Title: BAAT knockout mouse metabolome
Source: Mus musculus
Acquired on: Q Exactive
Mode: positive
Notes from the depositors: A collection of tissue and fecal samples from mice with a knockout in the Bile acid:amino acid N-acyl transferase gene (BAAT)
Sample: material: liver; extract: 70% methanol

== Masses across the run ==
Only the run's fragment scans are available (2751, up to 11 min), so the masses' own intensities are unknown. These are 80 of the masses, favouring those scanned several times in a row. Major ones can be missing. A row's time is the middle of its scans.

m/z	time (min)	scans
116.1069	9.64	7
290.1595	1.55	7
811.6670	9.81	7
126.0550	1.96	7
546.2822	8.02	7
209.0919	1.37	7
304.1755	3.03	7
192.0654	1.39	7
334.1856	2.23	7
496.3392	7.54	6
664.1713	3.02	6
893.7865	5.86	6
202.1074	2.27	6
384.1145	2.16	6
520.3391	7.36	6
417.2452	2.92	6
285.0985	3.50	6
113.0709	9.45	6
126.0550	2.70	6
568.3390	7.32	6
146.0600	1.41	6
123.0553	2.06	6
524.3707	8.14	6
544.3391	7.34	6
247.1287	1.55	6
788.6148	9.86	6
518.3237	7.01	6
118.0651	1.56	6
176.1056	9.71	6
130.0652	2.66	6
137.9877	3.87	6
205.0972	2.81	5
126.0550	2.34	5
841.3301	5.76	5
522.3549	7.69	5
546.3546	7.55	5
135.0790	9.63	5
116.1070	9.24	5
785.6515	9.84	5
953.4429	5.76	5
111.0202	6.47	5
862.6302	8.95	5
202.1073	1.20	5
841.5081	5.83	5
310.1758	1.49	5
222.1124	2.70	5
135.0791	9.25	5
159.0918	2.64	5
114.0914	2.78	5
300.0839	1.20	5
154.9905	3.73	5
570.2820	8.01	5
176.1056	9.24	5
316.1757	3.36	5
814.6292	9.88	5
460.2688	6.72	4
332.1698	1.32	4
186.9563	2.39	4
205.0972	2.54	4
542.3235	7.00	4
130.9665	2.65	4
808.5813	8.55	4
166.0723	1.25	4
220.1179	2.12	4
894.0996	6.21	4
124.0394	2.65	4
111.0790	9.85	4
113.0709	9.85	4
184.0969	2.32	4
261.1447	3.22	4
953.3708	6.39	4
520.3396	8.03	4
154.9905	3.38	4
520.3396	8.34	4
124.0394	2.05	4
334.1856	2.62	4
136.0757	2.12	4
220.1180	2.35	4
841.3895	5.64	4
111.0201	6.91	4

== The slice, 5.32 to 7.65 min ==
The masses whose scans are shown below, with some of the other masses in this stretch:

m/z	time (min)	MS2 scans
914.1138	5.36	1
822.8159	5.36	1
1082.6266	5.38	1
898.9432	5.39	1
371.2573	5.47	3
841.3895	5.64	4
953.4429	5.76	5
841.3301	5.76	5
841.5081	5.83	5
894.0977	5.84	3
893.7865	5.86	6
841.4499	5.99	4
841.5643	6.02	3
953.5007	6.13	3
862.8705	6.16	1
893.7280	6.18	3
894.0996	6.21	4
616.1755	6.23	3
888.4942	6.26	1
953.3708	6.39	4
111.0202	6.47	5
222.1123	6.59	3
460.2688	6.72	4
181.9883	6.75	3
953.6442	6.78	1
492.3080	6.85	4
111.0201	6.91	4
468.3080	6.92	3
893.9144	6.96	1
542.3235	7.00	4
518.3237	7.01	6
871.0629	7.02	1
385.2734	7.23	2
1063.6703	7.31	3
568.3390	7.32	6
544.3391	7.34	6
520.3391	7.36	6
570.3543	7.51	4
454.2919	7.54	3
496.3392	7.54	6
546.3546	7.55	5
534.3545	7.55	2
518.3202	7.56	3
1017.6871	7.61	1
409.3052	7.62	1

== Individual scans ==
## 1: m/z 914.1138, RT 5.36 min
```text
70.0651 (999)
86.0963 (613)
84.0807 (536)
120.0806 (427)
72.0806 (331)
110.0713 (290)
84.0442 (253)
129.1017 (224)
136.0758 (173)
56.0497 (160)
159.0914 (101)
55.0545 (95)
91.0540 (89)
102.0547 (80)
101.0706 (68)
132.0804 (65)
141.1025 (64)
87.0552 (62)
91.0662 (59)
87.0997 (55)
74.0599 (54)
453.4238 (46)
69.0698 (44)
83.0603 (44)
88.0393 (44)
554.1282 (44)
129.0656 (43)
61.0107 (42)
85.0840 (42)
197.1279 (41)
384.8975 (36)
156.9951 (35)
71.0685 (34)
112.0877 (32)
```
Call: Low-mass fragments fit 159.0914 C10H11N2+, 141.1025 C7H13N2O+, 132.0804 C9H10N+, 110.0713 C5H8N3+, 102.0547 C4H8NO2+, 101.0706 C4H9N2O+, 91.0540 C7H7+, 87.0552 C3H7N2O+, 86.0963 C5H12N+, 84.0807 C5H10N+, 84.0442 C4H6NO+, 74.0599 C3H8NO+, 72.0806 C4H10N+, 70.0651 C4H8N+, 56.0497 C3H6N+, 55.0545 C4H7+. Formula: undetermined. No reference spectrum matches.

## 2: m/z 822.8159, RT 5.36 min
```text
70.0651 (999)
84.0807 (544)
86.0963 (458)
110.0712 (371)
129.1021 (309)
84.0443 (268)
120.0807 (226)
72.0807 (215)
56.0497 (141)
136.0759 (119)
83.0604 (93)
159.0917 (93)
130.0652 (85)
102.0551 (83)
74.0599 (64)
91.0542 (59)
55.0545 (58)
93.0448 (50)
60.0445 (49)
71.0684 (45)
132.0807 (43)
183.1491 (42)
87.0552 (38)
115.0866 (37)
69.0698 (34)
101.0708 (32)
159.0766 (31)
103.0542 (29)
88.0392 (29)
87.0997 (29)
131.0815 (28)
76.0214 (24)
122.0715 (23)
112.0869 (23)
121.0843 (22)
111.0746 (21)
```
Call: Low-mass fragments fit 159.0917 C10H11N2+, 130.0652 C9H8N+, 110.0712 C5H8N3+, 102.0551 C4H8NO2+, 91.0542 C7H7+, 86.0963 C5H12N+, 84.0807 C5H10N+, 84.0443 C4H6NO+, 83.0604 C4H7N2+, 74.0599 C3H8NO+, 72.0807 C4H10N+, 70.0651 C4H8N+, 56.0497 C3H6N+, 55.0545 C4H7+. Formula: undetermined. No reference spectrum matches.

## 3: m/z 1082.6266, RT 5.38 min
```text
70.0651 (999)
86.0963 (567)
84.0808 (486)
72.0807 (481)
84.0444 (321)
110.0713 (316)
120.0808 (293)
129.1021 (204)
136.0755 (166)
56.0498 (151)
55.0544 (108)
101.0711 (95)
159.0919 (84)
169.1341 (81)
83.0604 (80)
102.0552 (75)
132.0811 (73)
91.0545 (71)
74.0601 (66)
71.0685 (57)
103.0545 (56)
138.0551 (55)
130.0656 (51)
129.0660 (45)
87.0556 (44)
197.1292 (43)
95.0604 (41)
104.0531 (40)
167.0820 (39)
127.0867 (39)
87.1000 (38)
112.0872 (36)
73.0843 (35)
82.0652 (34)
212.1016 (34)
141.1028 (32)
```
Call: Low-mass fragments fit 169.1341 C9H17N2O+, 159.0919 C10H11N2+, 138.0551 C7H8NO2+, 132.0811 C9H10N+, 130.0656 C9H8N+, 110.0713 C5H8N3+, 103.0545 C8H7+, 102.0552 C4H8NO2+, 101.0711 C4H9N2O+, 91.0545 C7H7+, 86.0963 C5H12N+, 84.0808 C5H10N+, 84.0444 C4H6NO+, 83.0604 C4H7N2+, 74.0601 C3H8NO+, 72.0807 C4H10N+, 70.0651 C4H8N+, 56.0498 C3H6N+, 55.0544 C4H7+. Formula: undetermined. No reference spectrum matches.

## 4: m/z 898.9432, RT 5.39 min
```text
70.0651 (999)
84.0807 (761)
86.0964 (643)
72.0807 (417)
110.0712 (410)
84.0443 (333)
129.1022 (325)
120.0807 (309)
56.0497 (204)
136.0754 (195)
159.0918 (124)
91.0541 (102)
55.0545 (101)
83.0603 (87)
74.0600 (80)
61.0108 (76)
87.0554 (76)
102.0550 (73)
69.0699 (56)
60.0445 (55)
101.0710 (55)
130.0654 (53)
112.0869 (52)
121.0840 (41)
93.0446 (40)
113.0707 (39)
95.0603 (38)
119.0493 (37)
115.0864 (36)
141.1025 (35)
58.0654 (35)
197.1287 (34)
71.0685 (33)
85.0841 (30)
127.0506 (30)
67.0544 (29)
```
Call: Low-mass fragments fit 159.0918 C10H11N2+, 130.0654 C9H8N+, 112.0869 C5H10N3+, 110.0712 C5H8N3+, 102.0550 C4H8NO2+, 101.0710 C4H9N2O+, 91.0541 C7H7+, 87.0554 C3H7N2O+, 86.0964 C5H12N+, 84.0807 C5H10N+, 84.0443 C4H6NO+, 83.0603 C4H7N2+, 74.0600 C3H8NO+, 72.0807 C4H10N+, 70.0651 C4H8N+, 69.0699 C5H9+, 60.0445 C2H6NO+, 56.0497 C3H6N+, 55.0545 C4H7+. Formula: undetermined. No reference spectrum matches.

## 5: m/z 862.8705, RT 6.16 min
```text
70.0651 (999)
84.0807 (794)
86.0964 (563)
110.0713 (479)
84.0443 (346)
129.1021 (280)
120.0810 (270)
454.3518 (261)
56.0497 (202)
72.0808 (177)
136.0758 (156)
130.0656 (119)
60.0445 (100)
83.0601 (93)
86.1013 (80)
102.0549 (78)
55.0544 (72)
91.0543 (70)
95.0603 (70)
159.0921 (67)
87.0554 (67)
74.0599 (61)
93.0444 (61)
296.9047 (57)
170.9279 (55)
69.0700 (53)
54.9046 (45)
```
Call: Low-mass fragments fit 159.0921 C10H11N2+, 130.0656 C9H8N+, 110.0713 C5H8N3+, 102.0549 C4H8NO2+, 95.0603 C5H7N2+, 93.0444 C5H5N2+, 91.0543 C7H7+, 87.0554 C3H7N2O+, 86.0964 C5H12N+, 84.0807 C5H10N+, 84.0443 C4H6NO+, 83.0601 C4H7N2+, 74.0599 C3H8NO+, 72.0808 C4H10N+, 70.0651 C4H8N+, 69.0700 C5H9+, 60.0445 C2H6NO+, 56.0497 C3H6N+, 55.0544 C4H7+. Formula: undetermined. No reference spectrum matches.

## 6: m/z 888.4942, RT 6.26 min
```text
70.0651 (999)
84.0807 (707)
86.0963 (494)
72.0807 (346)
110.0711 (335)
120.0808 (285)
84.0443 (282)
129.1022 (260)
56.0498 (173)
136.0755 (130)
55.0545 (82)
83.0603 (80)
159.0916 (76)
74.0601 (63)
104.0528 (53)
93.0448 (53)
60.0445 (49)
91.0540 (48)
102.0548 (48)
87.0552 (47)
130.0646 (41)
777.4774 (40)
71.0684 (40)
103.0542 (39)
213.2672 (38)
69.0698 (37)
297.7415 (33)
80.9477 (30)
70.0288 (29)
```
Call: Low-mass fragments fit 159.0916 C10H11N2+, 110.0711 C5H8N3+, 93.0448 C5H5N2+, 86.0963 C5H12N+, 84.0807 C5H10N+, 84.0443 C4H6NO+, 83.0603 C4H7N2+, 74.0601 C3H8NO+, 72.0807 C4H10N+, 70.0651 C4H8N+, 56.0498 C3H6N+, 55.0545 C4H7+. Formula: undetermined. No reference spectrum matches.

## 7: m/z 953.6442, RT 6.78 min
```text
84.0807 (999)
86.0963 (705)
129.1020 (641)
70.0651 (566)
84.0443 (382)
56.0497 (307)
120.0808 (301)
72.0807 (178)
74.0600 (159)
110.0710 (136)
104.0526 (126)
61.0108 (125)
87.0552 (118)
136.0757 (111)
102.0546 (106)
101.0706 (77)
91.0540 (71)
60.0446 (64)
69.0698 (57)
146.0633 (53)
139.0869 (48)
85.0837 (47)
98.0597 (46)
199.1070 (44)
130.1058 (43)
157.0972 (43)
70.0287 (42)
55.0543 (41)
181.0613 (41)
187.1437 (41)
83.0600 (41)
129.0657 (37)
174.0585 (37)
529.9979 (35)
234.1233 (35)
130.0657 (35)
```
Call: Ion formula probably C54H94N2NaO6S2+. This ion alone may not settle the call. Estimated probability 0.61.
Peak formulas, by exact mass: 199.1070 C9H15N2O3+ | 187.1437 C9H19N2O2+ | 157.0972 C7H13N2O2+ | 146.0633 C6H12NOS+ | 139.0869 C7H11N2O+ | 104.0526 C4H10NS+ | 102.0546 C4H8NO2+ | 101.0706 C4H9N2O+ | 98.0597 C5H8NO+ | 91.0540 C7H7+ | 87.0552 C3H7N2O+ | 86.0963 C5H12N+ | 84.0807 C5H10N+ | 84.0443 C4H6NO+ | 83.0600 C4H7N2+ | 74.0600 C3H8NO+ | 72.0807 C4H10N+ | 70.0651 C4H8N+ | 70.0287 C3H4NO+ | 69.0698 C5H9+ | 61.0108 C2H5S+ | 60.0446 C2H6NO+ | 56.0497 C3H6N+ | 55.0543 C4H7+

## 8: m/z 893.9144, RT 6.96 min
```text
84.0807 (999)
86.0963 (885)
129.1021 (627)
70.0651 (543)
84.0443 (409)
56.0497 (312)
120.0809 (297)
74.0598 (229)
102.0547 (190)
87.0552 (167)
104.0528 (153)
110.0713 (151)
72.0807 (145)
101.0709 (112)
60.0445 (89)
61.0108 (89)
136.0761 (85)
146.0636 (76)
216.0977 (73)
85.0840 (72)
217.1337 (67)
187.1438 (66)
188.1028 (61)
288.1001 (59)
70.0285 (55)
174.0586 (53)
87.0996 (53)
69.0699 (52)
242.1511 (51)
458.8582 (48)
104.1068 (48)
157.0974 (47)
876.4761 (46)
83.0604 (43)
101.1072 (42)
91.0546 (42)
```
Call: Low-mass fragments fit 110.0713 C5H8N3+, 102.0547 C4H8NO2+, 101.0709 C4H9N2O+, 87.0552 C3H7N2O+, 86.0963 C5H12N+, 84.0807 C5H10N+, 84.0443 C4H6NO+, 74.0598 C3H8NO+, 72.0807 C4H10N+, 70.0651 C4H8N+, 70.0285 C3H4NO+, 69.0699 C5H9+, 60.0445 C2H6NO+, 56.0497 C3H6N+. Formula: undetermined. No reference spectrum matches.

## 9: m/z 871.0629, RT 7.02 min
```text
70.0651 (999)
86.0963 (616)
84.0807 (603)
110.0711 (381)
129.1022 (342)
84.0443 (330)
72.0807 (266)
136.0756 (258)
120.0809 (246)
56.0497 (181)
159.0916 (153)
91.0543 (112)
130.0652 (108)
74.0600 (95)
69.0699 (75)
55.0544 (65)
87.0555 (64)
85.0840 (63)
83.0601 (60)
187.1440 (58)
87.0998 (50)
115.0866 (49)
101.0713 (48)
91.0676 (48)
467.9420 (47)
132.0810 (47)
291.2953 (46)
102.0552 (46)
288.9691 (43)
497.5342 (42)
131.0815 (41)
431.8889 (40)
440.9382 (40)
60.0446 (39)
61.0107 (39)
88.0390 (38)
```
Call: Low-mass fragments fit 159.0916 C10H11N2+, 130.0652 C9H8N+, 110.0711 C5H8N3+, 91.0543 C7H7+, 87.0555 C3H7N2O+, 86.0963 C5H12N+, 84.0807 C5H10N+, 84.0443 C4H6NO+, 83.0601 C4H7N2+, 74.0600 C3H8NO+, 72.0807 C4H10N+, 70.0651 C4H8N+, 69.0699 C5H9+, 56.0497 C3H6N+, 55.0544 C4H7+. Formula: undetermined. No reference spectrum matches.

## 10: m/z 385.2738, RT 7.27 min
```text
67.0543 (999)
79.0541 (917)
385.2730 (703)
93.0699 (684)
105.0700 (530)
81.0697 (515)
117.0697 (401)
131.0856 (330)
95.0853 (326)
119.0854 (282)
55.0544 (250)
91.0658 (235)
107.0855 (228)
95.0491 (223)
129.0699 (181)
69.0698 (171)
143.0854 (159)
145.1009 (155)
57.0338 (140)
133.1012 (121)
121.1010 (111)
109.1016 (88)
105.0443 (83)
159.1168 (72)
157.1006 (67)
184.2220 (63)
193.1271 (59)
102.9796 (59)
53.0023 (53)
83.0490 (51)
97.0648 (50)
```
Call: Level 3: related to the [M+H-H2O]+ ion of Iloprost, CC#CCC(C)C(O)C=CC1C(O)CC2CC(=CCCCC(=O)O)CC21, with +C3H6 (+42.0470 Da). That gives C25H37O3+. The formula is firmer than the structure.
Peak formulas, by exact mass: 385.2730 precursor | 159.1168 C12H15+ | 157.1006 C12H13+ | 145.1009 C11H13+ | 143.0854 C11H11+ | 133.1012 C10H13+ | 131.0856 C10H11+ | 129.0699 C10H9+ | 121.1010 C9H13+ | 119.0854 C9H11+ | 117.0697 C9H9+ | 109.1016 C8H13+ | 107.0855 C8H11+ | 105.0700 C8H9+ | 97.0648 C6H9O+ | 95.0853 C7H11+ | 95.0491 C6H7O+ | 93.0699 C7H9+ | 81.0697 C6H9+ | 79.0541 C6H7+ | 69.0698 C5H9+ | 67.0543 C5H7+ | 57.0338 C3H5O+ | 55.0544 C4H7+

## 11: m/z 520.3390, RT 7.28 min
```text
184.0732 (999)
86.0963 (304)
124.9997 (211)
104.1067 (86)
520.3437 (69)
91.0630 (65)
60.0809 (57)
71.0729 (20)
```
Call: Fragments are those of a lysophosphatidylcholine. Mass fits LPC 18:2, C26H50NO7P, as [M+H]+.
Peak formulas, by exact mass: 520.3437 precursor | 184.0732 C5H15NO4P+ | 124.9997 C2H6O4P+ | 104.1067 C5H14NO+ | 86.0963 C5H12N+ | 60.0809 C3H10N+

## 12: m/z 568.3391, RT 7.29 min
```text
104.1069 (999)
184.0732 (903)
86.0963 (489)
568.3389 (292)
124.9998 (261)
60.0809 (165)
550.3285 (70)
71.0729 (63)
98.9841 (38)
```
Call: lysophosphatidylcholine; LPC 22:6; C30H50NO7P; [M+H]+. The chain is known only by its carbons and double bonds.
Peak formulas, by exact mass: 568.3389 precursor | 550.3285 C30H49NO6P+ (loss of H2O) | 184.0732 C5H15NO4P+ | 124.9998 C2H6O4P+ | 104.1069 C5H14NO+ | 86.0963 C5H12N+ | 60.0809 C3H10N+

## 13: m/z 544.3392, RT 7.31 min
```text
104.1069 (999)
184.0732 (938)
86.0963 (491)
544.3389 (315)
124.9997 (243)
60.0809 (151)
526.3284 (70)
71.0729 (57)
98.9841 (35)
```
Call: Level 3: LPC 20:4 | C28H50NO7P | [M+H]+.
Peak formulas, by exact mass: 544.3389 precursor | 526.3284 C28H49NO6P+ (loss of H2O) | 184.0732 C5H15NO4P+ | 124.9997 C2H6O4P+ | 104.1069 C5H14NO+ | 86.0963 C5H12N+ | 60.0809 C3H10N+

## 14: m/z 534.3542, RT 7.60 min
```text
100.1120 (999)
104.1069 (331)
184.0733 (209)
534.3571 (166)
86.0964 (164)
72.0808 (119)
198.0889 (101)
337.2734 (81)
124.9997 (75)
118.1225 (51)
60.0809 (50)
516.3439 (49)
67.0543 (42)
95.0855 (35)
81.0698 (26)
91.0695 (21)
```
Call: Likely formula C27H52NO7P ([M+H]+, ion C27H53NO7P+). Estimated probability 0.82. Likely class: Glycerophospholipids.
Ranked candidates for C27H52NO7P [M+H]+: CCCCCC=CCC=CCCCCCCCC(=O)OCC(O)COP(=O)([O-])OCCC[N+](C)(C)C (in silico) 0.13 | something else 0.87
Peak formulas, by exact mass: 534.3571 precursor | 516.3439 C27H51NO6P+ (loss of H2O) | 337.2734 C21H37O3+ (loss of C6H16NO4P) | 198.0889 C6H17NO4P+ | 184.0733 C5H15NO4P+ | 124.9997 C2H6O4P+ | 118.1225 C6H16NO+ | 104.1069 C5H14NO+ | 100.1120 C6H14N+ | 86.0964 C5H12N+ | 72.0808 C4H10N+ | 67.0543 C5H7+ | 60.0809 C3H10N+

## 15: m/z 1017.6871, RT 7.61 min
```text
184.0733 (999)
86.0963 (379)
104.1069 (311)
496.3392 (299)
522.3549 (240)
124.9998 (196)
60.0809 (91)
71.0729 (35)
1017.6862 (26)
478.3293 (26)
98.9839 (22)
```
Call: Low-mass fragments fit 104.1069 C5H14NO+, 86.0963 C5H12N+, 60.0809 C3H10N+. Formula: undetermined. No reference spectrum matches.

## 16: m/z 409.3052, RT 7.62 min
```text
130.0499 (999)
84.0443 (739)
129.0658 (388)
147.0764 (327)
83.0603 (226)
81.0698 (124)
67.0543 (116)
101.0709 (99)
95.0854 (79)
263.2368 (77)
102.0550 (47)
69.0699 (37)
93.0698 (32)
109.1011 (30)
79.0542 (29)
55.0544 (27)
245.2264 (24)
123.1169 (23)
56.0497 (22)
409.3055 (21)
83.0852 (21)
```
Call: Tentatively the lipid FA 18:2 amide of glutamine (C23H40N2O4, [M+H]+). Estimated probability 0.55.
Peak formulas, by exact mass: 409.3055 precursor | 263.2368 C18H31O+ (loss of C5H10N2O3) | 147.0764 C5H11N2O3+ | 130.0499 C5H8NO3+ | 129.0658 C5H9N2O2+ | 102.0550 C4H8NO2+ | 101.0709 C4H9N2O+ | 95.0854 C7H11+ | 84.0443 C4H6NO+ | 83.0603 C4H7N2+ | 81.0698 C6H9+ | 67.0543 C5H7+

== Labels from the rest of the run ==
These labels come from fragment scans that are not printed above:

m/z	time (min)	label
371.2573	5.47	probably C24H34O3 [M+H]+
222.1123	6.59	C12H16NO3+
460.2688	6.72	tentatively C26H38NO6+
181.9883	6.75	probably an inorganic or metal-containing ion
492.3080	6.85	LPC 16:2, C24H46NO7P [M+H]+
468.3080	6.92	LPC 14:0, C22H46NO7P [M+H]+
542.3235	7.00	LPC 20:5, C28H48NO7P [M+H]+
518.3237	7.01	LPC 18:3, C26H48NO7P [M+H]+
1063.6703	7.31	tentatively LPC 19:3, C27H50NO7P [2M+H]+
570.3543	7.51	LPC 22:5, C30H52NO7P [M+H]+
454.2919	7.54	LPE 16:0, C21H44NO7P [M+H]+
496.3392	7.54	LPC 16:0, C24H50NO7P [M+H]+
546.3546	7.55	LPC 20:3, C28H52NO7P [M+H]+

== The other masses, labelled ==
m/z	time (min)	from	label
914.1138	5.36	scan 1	unlabelled
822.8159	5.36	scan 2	unlabelled
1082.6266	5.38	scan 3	unlabelled
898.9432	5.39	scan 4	unlabelled
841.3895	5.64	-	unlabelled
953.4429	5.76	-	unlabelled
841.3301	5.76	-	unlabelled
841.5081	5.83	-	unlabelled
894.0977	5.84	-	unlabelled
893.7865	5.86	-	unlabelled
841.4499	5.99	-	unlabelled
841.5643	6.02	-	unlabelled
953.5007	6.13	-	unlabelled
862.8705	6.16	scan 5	unlabelled
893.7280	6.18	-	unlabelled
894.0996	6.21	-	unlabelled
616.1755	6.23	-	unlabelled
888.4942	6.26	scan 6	unlabelled
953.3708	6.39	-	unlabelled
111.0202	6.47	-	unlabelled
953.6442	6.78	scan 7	tentatively C54H94N2NaO6S2+
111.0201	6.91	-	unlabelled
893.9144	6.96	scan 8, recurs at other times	unlabelled (perhaps background, or a peak's tail)
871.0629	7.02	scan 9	unlabelled
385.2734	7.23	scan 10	C25H37O3+
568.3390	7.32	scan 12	LPC 22:6, C30H50NO7P [M+H]+
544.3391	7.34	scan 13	LPC 20:4, C28H50NO7P [M+H]+
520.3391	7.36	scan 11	LPC 18:2, C26H50NO7P [M+H]+
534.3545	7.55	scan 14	probably C27H52NO7P [M+H]+
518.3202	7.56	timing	probably [M+Na]+ of the molecule that gives 496.3392 (LPC 16:0)
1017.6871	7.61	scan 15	unlabelled
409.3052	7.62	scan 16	tentatively FA 18:2 amide of glutamine, C23H40N2O4 [M+H]+

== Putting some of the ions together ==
- At 7.54 min, 2 masses probably come from one molecule, LPC 16:0 (C24H50NO7P): 496.3392 [M+H]+ and 518.3202 [M+Na]+.